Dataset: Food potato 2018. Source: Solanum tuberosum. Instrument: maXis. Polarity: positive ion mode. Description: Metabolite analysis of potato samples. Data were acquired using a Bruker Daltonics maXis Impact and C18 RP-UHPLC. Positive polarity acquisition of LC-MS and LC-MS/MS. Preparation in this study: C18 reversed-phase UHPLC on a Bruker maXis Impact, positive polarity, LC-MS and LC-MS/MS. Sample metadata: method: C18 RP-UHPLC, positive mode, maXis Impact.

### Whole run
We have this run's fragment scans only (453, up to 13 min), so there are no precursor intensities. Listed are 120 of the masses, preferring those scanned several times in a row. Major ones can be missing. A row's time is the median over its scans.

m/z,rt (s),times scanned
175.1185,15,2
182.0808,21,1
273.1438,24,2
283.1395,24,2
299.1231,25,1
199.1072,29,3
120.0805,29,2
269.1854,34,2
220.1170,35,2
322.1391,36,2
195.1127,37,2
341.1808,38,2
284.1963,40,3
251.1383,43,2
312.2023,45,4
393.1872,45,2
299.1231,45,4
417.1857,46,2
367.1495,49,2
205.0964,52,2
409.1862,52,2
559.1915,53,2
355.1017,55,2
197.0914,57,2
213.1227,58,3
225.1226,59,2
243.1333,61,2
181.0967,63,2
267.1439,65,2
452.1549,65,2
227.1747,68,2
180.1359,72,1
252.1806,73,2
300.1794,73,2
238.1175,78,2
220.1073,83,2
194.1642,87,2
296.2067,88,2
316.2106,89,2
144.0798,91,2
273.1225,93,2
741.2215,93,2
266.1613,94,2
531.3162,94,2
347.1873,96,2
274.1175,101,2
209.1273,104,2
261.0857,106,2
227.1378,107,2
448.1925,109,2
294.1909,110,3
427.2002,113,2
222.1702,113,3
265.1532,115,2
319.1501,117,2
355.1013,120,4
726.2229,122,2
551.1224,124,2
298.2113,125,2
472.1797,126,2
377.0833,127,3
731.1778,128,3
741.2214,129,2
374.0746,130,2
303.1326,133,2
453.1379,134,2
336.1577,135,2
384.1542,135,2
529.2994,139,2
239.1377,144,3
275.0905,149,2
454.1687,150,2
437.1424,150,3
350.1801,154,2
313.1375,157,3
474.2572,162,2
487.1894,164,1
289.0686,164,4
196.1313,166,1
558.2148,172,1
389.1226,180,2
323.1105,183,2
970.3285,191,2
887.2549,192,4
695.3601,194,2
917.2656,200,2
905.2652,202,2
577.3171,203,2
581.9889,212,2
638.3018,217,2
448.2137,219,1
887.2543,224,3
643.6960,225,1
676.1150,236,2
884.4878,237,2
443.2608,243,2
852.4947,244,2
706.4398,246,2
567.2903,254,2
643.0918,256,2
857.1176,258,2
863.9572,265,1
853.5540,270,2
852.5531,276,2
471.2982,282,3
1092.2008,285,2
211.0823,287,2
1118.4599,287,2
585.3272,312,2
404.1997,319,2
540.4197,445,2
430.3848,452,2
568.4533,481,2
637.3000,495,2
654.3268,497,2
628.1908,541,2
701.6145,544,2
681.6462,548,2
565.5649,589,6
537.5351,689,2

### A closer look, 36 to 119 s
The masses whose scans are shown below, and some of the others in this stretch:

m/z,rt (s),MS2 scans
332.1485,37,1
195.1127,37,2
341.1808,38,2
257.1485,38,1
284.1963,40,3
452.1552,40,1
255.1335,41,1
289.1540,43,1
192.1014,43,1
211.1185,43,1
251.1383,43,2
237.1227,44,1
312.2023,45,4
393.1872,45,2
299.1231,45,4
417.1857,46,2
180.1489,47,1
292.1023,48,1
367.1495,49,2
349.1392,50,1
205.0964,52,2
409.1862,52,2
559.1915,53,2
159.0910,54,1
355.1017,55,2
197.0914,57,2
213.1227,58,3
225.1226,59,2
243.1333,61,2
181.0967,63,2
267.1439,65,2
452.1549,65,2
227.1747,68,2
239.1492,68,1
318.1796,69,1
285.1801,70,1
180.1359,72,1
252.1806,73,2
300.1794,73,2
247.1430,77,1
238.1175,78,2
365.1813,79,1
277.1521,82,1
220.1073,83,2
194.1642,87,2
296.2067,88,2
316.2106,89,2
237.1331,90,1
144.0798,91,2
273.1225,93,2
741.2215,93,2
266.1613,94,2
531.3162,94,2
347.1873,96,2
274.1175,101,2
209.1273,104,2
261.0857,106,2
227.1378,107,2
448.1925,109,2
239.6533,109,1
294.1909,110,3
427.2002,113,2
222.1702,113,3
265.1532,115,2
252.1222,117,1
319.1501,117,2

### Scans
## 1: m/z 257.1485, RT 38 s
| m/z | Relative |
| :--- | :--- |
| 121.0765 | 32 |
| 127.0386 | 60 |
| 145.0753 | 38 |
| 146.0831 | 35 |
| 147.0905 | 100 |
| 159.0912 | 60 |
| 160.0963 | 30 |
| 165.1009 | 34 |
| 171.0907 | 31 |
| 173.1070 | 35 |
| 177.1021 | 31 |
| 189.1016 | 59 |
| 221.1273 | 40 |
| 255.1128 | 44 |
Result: Ion formula probably C12H21N2O4+. (p = 0.67).
Peaks: 121.0765 = C7H9N2+; 127.0386 = C6H7O3+; 145.0753 = C9H9N2+; 147.0905 = C9H11N2+; 159.0912 = C10H11N2+; 165.1009 = C9H13N2O+; 171.0907 = C11H11N2+; 173.1070 = C11H13N2+; 177.1021 = C10H13N2O+; 189.1016 = C11H13N2O+; 221.1273 = C12H17N2O2+

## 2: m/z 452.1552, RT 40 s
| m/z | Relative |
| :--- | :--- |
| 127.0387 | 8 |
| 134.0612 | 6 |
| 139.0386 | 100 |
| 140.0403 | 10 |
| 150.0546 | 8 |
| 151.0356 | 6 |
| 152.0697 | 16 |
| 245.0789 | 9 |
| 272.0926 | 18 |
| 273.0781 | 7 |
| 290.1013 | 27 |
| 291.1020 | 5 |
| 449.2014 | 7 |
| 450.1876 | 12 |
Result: Composition C21H26NO10+; not identified further. (p = 0.99). Class: Flavonoids.
Peaks: 127.0387 = C6H7O3+; 139.0386 = C7H7O3+; 150.0546 = C8H8NO2+; 152.0697 = C8H10NO2+; 245.0789 = C14H13O4+; 272.0926 = C15H14NO4+; 290.1013 = C15H16NO5+

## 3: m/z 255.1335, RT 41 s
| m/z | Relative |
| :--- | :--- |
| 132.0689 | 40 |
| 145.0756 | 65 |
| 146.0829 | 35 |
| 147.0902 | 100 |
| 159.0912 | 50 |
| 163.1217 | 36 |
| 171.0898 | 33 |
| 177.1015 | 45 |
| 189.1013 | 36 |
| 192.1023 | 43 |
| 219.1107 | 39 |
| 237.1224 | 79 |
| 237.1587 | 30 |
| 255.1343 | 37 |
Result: C12H19N2O4+; most likely C12H18N2O4 as [M+H]+. No structure assigned. (p = 0.81).
Peaks: 145.0756 = C9H9N2+; 147.0902 = C9H11N2+; 159.0912 = C10H11N2+; 163.1217 = C10H15N2+; 171.0898 = C11H11N2+; 177.1015 = C10H13N2O+; 189.1013 = C11H13N2O+; 192.1023 = C11H14NO2+; 219.1107 = C12H15N2O2+; 237.1224 = C12H17N2O3+; 255.1343 = C12H19N2O4+ precursor

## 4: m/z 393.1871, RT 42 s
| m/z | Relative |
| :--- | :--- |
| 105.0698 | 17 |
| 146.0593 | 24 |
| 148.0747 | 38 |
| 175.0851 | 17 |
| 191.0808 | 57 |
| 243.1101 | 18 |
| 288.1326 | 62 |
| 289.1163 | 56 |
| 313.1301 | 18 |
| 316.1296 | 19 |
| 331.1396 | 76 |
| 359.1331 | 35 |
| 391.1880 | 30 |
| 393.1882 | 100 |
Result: By mass alone: 105.0698 C8H9+. No confident formula. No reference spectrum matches.

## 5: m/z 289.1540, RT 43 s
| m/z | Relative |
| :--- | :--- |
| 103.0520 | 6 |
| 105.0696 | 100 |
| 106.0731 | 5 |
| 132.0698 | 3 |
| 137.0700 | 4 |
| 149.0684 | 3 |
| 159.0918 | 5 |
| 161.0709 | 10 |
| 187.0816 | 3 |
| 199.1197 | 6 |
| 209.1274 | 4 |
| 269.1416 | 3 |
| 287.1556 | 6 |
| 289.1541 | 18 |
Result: Ion formula probably C16H21N2O3+. (p = 0.56).
Possible structures for C16H20N2O3 [M+H]+ (probability): CC(C)CC1(CCc2ccccc2)C(=O)NC(=O)NC1=O 0.06; Cc1ccc(CNC2(Cc3cc(CO)on3)COC2)cc1 (in silico) 0.05; none of these 0.89
Peaks: 105.0696 = C8H9+; 159.0918 = C10H11N2+; 161.0709 = C9H9N2O+; 289.1541 = C16H21N2O3+ precursor

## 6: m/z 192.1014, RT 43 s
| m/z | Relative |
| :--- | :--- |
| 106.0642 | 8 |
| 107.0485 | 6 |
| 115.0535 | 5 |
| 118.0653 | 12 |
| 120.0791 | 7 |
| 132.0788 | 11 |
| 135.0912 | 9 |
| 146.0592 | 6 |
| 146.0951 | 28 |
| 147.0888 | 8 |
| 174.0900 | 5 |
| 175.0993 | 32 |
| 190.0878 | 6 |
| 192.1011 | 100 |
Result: Composition C11H14NO2+; not identified further. (p = 0.98).
Peaks: 106.0642 = C7H8N+; 107.0485 = C7H7O+; 115.0535 = C9H7+; 118.0653 = C8H8N+; 120.0791 = C8H10N+; 146.0592 = C9H8NO+; 146.0951 = C10H12N+; 174.0900 = C11H12NO+; 192.1011 = C11H14NO2+ precursor

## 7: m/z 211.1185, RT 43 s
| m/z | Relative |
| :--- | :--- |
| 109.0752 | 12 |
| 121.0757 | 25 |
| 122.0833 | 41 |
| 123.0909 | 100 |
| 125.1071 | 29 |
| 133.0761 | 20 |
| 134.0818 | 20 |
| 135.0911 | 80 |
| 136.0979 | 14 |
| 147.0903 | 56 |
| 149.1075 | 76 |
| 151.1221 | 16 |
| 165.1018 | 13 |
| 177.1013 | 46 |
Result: By mass alone: 125.1071 C7H13N2+, 123.0909 C7H11N2+, 109.0752 C6H9N2+. Tentative formulas, best first: C9H15N4O2+ 0.24. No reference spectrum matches.

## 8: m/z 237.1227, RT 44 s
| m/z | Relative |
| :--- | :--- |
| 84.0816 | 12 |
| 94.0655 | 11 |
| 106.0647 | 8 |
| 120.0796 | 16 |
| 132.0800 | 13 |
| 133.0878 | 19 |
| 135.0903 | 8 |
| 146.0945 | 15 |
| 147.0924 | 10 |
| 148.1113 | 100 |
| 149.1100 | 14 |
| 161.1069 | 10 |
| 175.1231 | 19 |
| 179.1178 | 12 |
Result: Elutes with scan 3, and the two masses fit one molecule, C12H18N2O4, as [M+H]+ there and [M+H-H2O]+ here. So this ion is probably C12H17N2O3+.
Peaks: 84.0816 = C5H10N+; 94.0655 = C6H8N+; 106.0647 = C7H8N+; 120.0796 = C8H10N+; 132.0800 = C9H10N+; 135.0903 = C8H11N2+; 146.0945 = C10H12N+; 148.1113 = C10H14N+; 161.1069 = C10H13N2+; 175.1231 = C11H15N2+; 179.1178 = C10H15N2O+

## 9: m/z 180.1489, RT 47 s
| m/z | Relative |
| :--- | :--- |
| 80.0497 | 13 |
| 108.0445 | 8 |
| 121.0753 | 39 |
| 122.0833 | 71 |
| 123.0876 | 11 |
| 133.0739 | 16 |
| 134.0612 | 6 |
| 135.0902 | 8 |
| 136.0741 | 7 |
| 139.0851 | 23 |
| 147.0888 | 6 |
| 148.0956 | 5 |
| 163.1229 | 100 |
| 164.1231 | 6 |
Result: C10H18N3+; most likely C10H17N3 as [M+H]+. No structure assigned. (p = 0.94).
Peaks: 80.0497 = C5H6N+; 121.0753 = C7H9N2+; 135.0902 = C8H11N2+; 163.1229 = C10H15N2+

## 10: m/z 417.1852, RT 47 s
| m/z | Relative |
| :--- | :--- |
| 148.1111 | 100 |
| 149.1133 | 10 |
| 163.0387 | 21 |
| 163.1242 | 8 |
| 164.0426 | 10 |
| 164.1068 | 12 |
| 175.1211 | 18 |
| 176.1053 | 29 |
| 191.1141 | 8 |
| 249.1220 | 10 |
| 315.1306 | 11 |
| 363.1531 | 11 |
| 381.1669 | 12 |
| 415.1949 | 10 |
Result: Mass differences fit 3 H2O to 363.1531. By mass alone: 148.1111 C10H14N+. Tentative formulas, best first: C18H29N2O9+ 0.14. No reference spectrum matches.

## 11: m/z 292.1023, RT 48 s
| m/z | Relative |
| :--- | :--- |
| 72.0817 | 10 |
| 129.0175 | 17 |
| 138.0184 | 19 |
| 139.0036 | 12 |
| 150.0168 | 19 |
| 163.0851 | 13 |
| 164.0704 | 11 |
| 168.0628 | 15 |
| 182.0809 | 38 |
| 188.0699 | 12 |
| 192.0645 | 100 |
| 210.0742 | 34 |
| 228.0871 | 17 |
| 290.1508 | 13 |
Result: C11H18NO8+; most likely C11H17NO8 as [M+H]+. No structure assigned. (p = 0.95).
Possible structures for C11H17NO8 [M+H]+ (probability): CC(C)C(NC(=O)CC(O)(CC(=O)O)C(=O)O)C(=O)O (in silico) 0.10; CC(C)C(NC(=O)C(O)(CC(=O)O)CC(=O)O)C(=O)O (in silico) 0.08; none of these 0.82
Peaks: 72.0817 = C4H10N+; 129.0175 = C5H5O4+; 138.0184 = C6H4NO3+; 150.0168 = C7H4NO3+; 164.0704 = C9H10NO2+; 182.0809 = C9H12NO3+; 192.0645 = C10H10NO3+; 210.0742 = C10H12NO4+; 228.0871 = C10H14NO5+

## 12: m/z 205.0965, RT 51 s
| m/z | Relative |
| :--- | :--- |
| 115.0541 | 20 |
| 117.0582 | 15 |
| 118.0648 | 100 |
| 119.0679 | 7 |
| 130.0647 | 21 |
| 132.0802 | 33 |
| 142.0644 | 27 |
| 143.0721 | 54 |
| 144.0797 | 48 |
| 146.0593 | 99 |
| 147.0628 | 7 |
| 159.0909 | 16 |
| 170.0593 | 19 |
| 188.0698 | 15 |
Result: Neutral formula C11H12N2O2 ([M+H]+); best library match Tryptophan, SMILES c1(CC(N)C(=O)O)c[nH]c2ccccc12.
Peaks: 115.0541 = C9H7+; 118.0648 = C8H8N+ (*c1c[nH]c2ccccc12); 130.0647 = C9H8N+ indolylmethyl (quinolinium); 132.0802 = C9H10N+ (*Cc1c[nH]c2ccccc12); 142.0644 = C10H8N+; 144.0797 = C10H10N+; 146.0593 = C9H8NO+; 159.0909 = C10H11N2+ tryptophan immonium; 170.0593 = C11H8NO+; 188.0698 = C11H10NO2+

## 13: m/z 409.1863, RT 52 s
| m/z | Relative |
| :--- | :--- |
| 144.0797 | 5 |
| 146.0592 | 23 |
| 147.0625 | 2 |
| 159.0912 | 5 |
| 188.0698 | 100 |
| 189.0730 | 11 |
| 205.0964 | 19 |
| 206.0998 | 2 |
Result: Appears at about the same time as scan 12, and together they fit one molecule, C11H12N2O2, as [M+H]+ there and [2M+H]+ here. That would make the ion C22H25N4O4+.
Peaks: 144.0797 = C10H10N+; 146.0592 = C9H8NO+; 159.0912 = C10H11N2+; 188.0698 = C11H10NO2+; 205.0964 = C11H13N2O2+

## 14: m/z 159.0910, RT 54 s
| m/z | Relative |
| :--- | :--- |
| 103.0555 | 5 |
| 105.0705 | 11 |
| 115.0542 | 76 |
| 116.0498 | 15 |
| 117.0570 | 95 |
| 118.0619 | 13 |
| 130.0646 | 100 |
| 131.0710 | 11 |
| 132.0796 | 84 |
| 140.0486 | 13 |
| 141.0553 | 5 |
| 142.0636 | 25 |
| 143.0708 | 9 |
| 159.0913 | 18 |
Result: C10H11N2+; most likely C10H10N2 as [M+H]+. No structure assigned. (p = 0.94).
Possible structures for C10H10N2 [M+H]+ (probability): 1,2,3,4-tetrahydropyrrolo[2,3-b]indole, c1ccc2c3c([nH]c2c1)NCC3 0.39; 3-(aziridin-2-yl)-1H-indole, c1ccc2c(C3CN3)c[nH]c2c1 0.10; 2-(1H-indol-3-yl)ethanimine, N=CCc1c[nH]c2ccccc12 0.06; none of these 0.45
Peaks: 105.0705 = C8H9+; 115.0542 = C9H7+; 116.0498 = C8H6N+; 130.0646 = C9H8N+; 132.0796 = C9H10N+; 142.0636 = C10H8N+; 159.0913 = C10H11N2+ precursor

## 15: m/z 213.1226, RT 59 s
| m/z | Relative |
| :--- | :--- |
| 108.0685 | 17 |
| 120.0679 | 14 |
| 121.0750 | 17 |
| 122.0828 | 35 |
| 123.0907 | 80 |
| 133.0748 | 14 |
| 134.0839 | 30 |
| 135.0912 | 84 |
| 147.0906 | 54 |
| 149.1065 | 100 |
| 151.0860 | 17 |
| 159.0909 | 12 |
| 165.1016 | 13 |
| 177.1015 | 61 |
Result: C10H17N2O3+; most likely C10H16N2O3 as [M+H]+. No structure assigned. (p = 0.98). Class: Diazines.
Possible structures for C10H16N2O3 [M+H]+ (probability): 4-(5,6-dimethylpyrazin-2-yl)butane-1,2,3-triol, Cc1ncc(CC(O)C(O)CO)nc1C 0.13; Cc1cnc(C)c(CC(O)C(O)CO)n1 (in silico) 0.06; Cc1cnc(CC(O)C(O)CO)c(C)n1 (in silico) 0.03; none of these 0.78
Peaks: 121.0750 = C7H9N2+; 123.0907 = C7H11N2+; 133.0748 = C8H9N2+; 135.0912 = C8H11N2+; 147.0906 = C9H11N2+; 149.1065 = C9H13N2+; 151.0860 = C8H11N2O+; 159.0909 = C10H11N2+; 165.1016 = C9H13N2O+; 177.1015 = C10H13N2O+

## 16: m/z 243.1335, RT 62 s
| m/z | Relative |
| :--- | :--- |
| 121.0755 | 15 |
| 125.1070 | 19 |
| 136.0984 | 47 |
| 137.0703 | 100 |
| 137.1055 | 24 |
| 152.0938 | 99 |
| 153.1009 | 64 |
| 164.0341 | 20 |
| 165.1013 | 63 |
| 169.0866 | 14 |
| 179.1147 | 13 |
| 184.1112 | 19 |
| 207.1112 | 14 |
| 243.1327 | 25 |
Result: C11H19N2O4+; most likely C11H18N2O4 as [M+H]+. No structure assigned. (p = 0.99).
Peaks: 121.0755 = C7H9N2+; 125.1070 = C7H13N2+; 137.0703 = C7H9N2O+; 137.1055 = C8H13N2+; 153.1009 = C8H13N2O+; 165.1013 = C9H13N2O+; 207.1112 = C11H15N2O2+; 243.1327 = C11H19N2O4+ precursor

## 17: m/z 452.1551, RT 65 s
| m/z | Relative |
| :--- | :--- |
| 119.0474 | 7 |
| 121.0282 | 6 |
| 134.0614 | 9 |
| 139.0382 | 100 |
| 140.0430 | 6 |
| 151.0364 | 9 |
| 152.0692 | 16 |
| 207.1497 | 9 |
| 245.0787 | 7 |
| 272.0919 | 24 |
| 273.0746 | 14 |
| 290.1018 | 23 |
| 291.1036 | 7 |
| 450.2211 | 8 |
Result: Composition C21H26NO10+; not identified further. (p = 0.99).
Peaks: 119.0474 = C8H7O+; 121.0282 = C7H5O2+; 139.0382 = C7H7O3+; 152.0692 = C8H10NO2+; 245.0787 = C14H13O4+; 272.0919 = C15H14NO4+; 273.0746 = C15H13O5+; 290.1018 = C15H16NO5+

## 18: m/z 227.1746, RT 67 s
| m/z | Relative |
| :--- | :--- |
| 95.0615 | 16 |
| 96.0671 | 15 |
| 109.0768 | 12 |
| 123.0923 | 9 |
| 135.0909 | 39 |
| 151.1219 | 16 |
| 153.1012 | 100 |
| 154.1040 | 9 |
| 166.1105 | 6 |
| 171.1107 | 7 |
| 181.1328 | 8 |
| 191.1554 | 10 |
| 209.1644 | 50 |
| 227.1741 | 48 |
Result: Composition C12H23N2O2+; not identified further. (p = 0.99).
Peaks: 109.0768 = C6H9N2+; 123.0923 = C7H11N2+; 151.1219 = C9H15N2+; 153.1012 = C8H13N2O+; 171.1107 = C8H15N2O2+; 181.1328 = C10H17N2O+; 209.1644 = C12H21N2O+; 227.1741 = C12H23N2O2+ precursor

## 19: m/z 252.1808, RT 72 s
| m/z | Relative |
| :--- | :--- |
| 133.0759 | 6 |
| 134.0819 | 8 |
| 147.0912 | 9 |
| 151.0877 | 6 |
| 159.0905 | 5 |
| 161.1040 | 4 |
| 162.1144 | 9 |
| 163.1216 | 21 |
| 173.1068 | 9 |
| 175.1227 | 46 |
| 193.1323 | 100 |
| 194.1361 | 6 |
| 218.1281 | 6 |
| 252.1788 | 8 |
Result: C12H22N5O+; most likely C12H21N5O as [M+H]+. No structure assigned. (p = 0.92).
Peaks: 133.0759 = C8H9N2+; 147.0912 = C9H11N2+; 159.0905 = C10H11N2+; 163.1216 = C10H15N2+; 173.1068 = C11H13N2+; 175.1227 = C11H15N2+; 193.1323 = C11H17N2O+; 252.1788 = C12H22N5O+ precursor

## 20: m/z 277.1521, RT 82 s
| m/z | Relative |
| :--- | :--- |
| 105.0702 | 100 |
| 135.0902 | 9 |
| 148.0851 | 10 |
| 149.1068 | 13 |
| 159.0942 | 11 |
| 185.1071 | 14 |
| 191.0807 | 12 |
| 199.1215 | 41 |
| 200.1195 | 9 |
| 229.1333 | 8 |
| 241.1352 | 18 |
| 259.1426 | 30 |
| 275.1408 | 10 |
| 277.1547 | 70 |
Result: Ion formula probably C15H21N2O3+. This scan alone may not settle the call. (p = 0.89).
Peaks: 105.0702 = C8H9+; 135.0902 = C8H11N2+; 149.1068 = C9H13N2+; 185.1071 = C12H13N2+; 191.0807 = C10H11N2O2+; 199.1215 = C13H15N2+; 229.1333 = C14H17N2O+; 259.1426 = C15H19N2O2+; 277.1547 = C15H21N2O3+ precursor

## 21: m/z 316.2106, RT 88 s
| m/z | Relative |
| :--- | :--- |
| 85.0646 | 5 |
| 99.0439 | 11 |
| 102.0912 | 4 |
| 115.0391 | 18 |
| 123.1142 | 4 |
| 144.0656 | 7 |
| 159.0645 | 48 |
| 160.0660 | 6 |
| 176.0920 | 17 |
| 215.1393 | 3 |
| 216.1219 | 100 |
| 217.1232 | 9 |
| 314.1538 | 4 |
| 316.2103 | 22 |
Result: Tentatively COC(=O)CCC(=O)OCCN1C(C)(C)CC(O)CC1(C)C (C16H29NO5, [M+H]+). (p = 0.63).
Possible structures for C16H29NO5 [M+H]+ (probability): COC(=O)CCC(=O)OCCN1C(C)(C)CC(O)CC1(C)C 0.63; C=C(CC(=O)OC)OOCCN1C(C)(C)CC(O)CC1(C)C 0.06; COC(=O)CCC(=O)OCCN1C(C)(C)CCC(O)C1(C)C 0.03; none of these 0.28
Peaks: 85.0646 = C5H9O+; 99.0439 = C5H7O2+; 102.0912 = C5H12NO+; 115.0391 = C5H7O3+; 144.0656 = C6H10NO3+; 159.0645 = C7H11O4+; 176.0920 = C7H14NO4+; 216.1219 = C10H18NO4+; 316.2103 = C16H30NO5+ precursor

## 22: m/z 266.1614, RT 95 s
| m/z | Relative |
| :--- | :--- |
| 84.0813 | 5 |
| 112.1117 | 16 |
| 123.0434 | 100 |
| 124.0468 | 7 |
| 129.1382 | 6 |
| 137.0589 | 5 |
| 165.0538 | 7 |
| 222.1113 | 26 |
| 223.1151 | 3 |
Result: By mass alone: 129.1382 C7H17N2+, 112.1117 C7H14N+. Tentative formulas, best first: C12H20N5O2+ 0.17. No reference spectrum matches.

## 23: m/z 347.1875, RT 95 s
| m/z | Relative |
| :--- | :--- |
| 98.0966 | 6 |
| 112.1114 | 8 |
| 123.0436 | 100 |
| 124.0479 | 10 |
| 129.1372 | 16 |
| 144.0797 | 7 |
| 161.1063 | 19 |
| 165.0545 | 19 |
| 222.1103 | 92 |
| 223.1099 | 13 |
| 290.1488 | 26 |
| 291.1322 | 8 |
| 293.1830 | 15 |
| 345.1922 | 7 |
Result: By mass alone: 161.1063 C10H13N2+, 129.1372 C7H17N2+, 112.1114 C7H14N+, 98.0966 C6H12N+. No confident formula. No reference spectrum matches.

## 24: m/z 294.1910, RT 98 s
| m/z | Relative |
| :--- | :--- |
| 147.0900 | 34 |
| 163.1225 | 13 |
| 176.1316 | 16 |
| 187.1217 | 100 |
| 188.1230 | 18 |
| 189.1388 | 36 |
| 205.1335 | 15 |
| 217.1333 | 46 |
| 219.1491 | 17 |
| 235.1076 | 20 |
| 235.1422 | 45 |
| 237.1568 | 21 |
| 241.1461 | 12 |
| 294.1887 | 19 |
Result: C14H24N5O2+; most likely C14H23N5O2 as [M+H]+. No structure assigned. This scan alone may not settle the call. (p = 0.79).
Peaks: 147.0900 = C9H11N2+; 163.1225 = C10H15N2+; 187.1217 = C12H15N2+; 189.1388 = C12H17N2+; 205.1335 = C12H17N2O+; 217.1333 = C13H17N2O+; 219.1491 = C13H19N2O+; 235.1422 = C13H19N2O2+; 294.1887 = C14H24N5O2+ precursor

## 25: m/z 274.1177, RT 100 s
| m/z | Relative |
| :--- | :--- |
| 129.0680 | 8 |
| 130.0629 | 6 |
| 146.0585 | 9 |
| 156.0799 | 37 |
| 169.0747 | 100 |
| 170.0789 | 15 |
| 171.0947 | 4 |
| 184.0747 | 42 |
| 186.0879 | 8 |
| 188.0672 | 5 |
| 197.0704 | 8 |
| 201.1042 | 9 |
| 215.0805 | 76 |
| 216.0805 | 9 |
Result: Tentative formulas, best first: C14H16N3O3+ 0.79. If right, neutral C14H15N3O3, [M+H]+. Assuming C14H16N3O3+: peaks explained: 215.0805 C12H11N2O2+, 197.0704 C12H9N2O+, 186.0879 C7H12N3O3+, 184.0747 C12H10NO+, 169.0747 C11H9N2+, 156.0799 C11H10N+, 146.0585 C9H8NO+, 129.0680 C10H9+. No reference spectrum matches.

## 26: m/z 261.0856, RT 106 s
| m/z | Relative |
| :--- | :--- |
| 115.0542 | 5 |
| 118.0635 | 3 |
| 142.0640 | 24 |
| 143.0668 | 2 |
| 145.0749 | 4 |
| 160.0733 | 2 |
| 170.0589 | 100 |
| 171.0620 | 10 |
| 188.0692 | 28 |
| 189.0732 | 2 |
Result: Tentatively O=C(O)C1Cc2c([nH]c3ccccc23)C(C(=O)O)N1 (C13H12N2O4, [M+H]+). (p = 0.59).
Possible structures for C13H12N2O4 [M+H]+ (probability): O=C(O)C1Cc2c([nH]c3ccccc23)C(C(=O)O)N1 0.59; none of these 0.41
Peaks: 115.0542 = C9H7+; 142.0640 = C10H8N+; 145.0749 = C9H9N2+; 170.0589 = C11H8NO+; 188.0692 = C11H10NO2+

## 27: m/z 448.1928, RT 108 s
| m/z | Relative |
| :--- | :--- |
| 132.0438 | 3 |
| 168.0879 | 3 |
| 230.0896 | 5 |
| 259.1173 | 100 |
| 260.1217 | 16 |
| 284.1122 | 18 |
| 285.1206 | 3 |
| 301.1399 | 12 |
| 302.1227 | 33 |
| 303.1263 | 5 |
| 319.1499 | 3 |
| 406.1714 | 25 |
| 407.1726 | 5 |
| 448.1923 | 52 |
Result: Tentatively NC1=NC2NCC(CNc3ccc(C(=O)NC(CCC(=O)O)C(=O)O)cc3)NC2C(=O)N1 (C19H25N7O6, [M+H]+). (p = 0.59). Class: Carboxylic acids and derivatives.
Possible structures for C19H25N7O6 [M+H]+ (probability): NC1=NC2NCC(CNc3ccc(C(=O)NC(CCC(=O)O)C(=O)O)cc3)NC2C(=O)N1 0.59; none of these 0.41
Peaks: 302.1227 = C14H16N5O3+; 406.1714 = C18H24N5O6+; 448.1923 = C19H26N7O6+ precursor

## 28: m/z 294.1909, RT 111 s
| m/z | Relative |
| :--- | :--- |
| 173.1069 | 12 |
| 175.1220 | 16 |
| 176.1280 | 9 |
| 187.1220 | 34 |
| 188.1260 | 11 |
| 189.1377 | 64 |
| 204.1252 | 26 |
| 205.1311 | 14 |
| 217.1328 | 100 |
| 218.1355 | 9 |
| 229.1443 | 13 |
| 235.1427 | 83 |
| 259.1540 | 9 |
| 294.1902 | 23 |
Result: C14H24N5O2+; most likely C14H23N5O2 as [M+H]+. No structure assigned. This scan alone may not settle the call. (p = 0.85).
Peaks: 173.1069 = C11H13N2+; 175.1220 = C11H15N2+; 187.1220 = C12H15N2+; 189.1377 = C12H17N2+; 217.1328 = C13H17N2O+; 229.1443 = C13H17N4+; 235.1427 = C13H19N2O2+; 259.1540 = C14H19N4O+; 294.1902 = C14H24N5O2+ precursor

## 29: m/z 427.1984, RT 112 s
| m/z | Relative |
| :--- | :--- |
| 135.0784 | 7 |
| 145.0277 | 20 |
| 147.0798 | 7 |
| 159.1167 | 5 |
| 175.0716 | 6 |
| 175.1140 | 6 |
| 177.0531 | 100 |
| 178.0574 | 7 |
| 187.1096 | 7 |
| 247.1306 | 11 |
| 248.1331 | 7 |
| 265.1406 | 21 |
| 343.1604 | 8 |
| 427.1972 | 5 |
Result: Ion formula probably C21H31O9+. This scan alone may not settle the call. (p = 0.69).
Peaks: 145.0277 = C9H5O2+; 147.0798 = C10H11O+; 159.1167 = C12H15+; 177.0531 = C10H9O3+; 187.1096 = C13H15O+; 247.1306 = C15H19O3+; 265.1406 = C15H21O4+; 427.1972 = C21H31O9+ precursor

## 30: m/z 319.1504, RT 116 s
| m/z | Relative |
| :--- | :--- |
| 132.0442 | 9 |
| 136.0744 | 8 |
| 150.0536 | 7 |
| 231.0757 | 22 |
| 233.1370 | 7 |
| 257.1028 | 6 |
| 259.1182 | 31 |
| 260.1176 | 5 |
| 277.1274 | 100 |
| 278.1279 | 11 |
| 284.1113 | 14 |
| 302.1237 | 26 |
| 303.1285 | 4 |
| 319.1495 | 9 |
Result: Ion formula probably C14H19N6O3+. This scan alone may not settle the call. (p = 0.75).
Peaks: 132.0442 = C8H6NO+; 136.0744 = C8H10NO+; 150.0536 = C8H8NO2+; 231.0757 = C12H11N2O3+; 233.1370 = C12H17N4O+; 257.1028 = C13H13N4O2+; 259.1182 = C13H15N4O2+; 277.1274 = C13H17N4O3+; 284.1113 = C14H14N5O2+; 302.1237 = C14H16N5O3+; 319.1495 = C14H19N6O3+ precursor

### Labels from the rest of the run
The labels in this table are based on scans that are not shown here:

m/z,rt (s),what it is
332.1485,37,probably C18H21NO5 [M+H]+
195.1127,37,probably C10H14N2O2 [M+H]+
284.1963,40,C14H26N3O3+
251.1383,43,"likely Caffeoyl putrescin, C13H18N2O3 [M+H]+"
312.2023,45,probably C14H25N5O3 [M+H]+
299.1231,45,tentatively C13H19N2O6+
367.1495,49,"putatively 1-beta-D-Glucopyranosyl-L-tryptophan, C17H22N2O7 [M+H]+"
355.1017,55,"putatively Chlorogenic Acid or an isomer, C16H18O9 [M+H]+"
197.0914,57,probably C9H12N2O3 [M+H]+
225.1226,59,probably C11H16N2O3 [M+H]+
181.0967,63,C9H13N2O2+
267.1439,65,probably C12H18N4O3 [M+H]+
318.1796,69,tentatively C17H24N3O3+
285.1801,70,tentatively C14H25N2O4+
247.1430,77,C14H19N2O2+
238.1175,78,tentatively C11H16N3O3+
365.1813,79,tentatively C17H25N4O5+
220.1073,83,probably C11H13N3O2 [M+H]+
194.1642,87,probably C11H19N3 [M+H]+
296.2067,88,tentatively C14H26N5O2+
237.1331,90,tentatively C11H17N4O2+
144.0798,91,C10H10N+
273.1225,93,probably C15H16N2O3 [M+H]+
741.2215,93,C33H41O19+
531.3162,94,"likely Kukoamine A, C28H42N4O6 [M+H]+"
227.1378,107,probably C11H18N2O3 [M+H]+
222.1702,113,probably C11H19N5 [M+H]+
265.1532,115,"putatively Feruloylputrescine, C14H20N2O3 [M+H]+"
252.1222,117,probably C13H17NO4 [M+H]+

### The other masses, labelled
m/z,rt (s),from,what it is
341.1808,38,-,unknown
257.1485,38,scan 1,tentatively C12H21N2O4+
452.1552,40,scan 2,C21H26NO10+
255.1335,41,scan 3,probably C12H18N2O4 [M+H]+
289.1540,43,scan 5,tentatively C16H21N2O3+
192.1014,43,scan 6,C11H14NO2+
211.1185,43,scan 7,unknown
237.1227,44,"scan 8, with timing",probably [M+H-H2O]+ of the molecule that gives 255.1335 (C12H18N2O4)
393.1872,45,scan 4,unknown
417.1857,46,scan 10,unknown
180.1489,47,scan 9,probably C10H17N3 [M+H]+
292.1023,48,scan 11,probably C11H17NO8 [M+H]+
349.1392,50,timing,probably [M+H-H2O]+ of the molecule that gives 367.1495 (putatively 1-beta-D-Glucopyranosyl-L-tryptophan)
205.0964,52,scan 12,"putatively Tryptophan, C11H12N2O2 [M+H]+"
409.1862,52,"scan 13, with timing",probably [2M+H]+ of the molecule that gives 205.0964 (putatively Tryptophan)
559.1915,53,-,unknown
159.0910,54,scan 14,probably C10H10N2 [M+H]+
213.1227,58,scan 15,probably C10H16N2O3 [M+H]+
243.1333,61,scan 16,probably C11H18N2O4 [M+H]+
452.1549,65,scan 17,C21H26NO10+
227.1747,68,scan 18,C12H23N2O2+
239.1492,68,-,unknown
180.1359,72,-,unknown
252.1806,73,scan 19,probably C12H21N5O [M+H]+
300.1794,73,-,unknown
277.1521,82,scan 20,tentatively C15H21N2O3+
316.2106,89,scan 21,"tentatively COC(=O)CCC(=O)OCCN1C(C)(C)CC(O)CC1(C)C, C16H29NO5 [M+H]+, usually a lab contaminant"
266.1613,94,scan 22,unknown
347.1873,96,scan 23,unknown
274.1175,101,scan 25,unknown
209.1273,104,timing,probably [M+H-H2O]+ of the molecule that gives 227.1378 (C11H18N2O3)
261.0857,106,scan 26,"tentatively O=C(O)C1Cc2c([nH]c3ccccc23)C(C(=O)O)N1, C13H12N2O4 [M+H]+"
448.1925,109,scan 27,"tentatively NC1=NC2NCC(CNc3ccc(C(=O)NC(CCC(=O)O)C(=O)O)cc3)NC2C(=O)N1, C19H25N7O6 [M+H]+"
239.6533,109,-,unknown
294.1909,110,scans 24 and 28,probably C14H23N5O2 [M+H]+
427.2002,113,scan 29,tentatively C21H31O9+
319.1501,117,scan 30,tentatively C14H19N6O3+

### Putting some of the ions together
- At 41 s, 2 masses probably come from one molecule, C12H18N2O4: 255.1335 [M+H]+ and 237.1227 [M+H-H2O]+.
- At 49 s, 2 masses probably come from one molecule, putatively 1-beta-D-Glucopyranosyl-L-tryptophan (C17H22N2O7): 367.1495 [M+H]+ and 349.1392 [M+H-H2O]+.
- At 52 s, 2 masses probably come from one molecule, putatively Tryptophan (C11H12N2O2): 205.0964 [M+H]+ and 409.1862 [2M+H]+.
- At 107 s, 2 masses probably come from one molecule, C11H18N2O3: 227.1378 [M+H]+ and 209.1273 [M+H-H2O]+.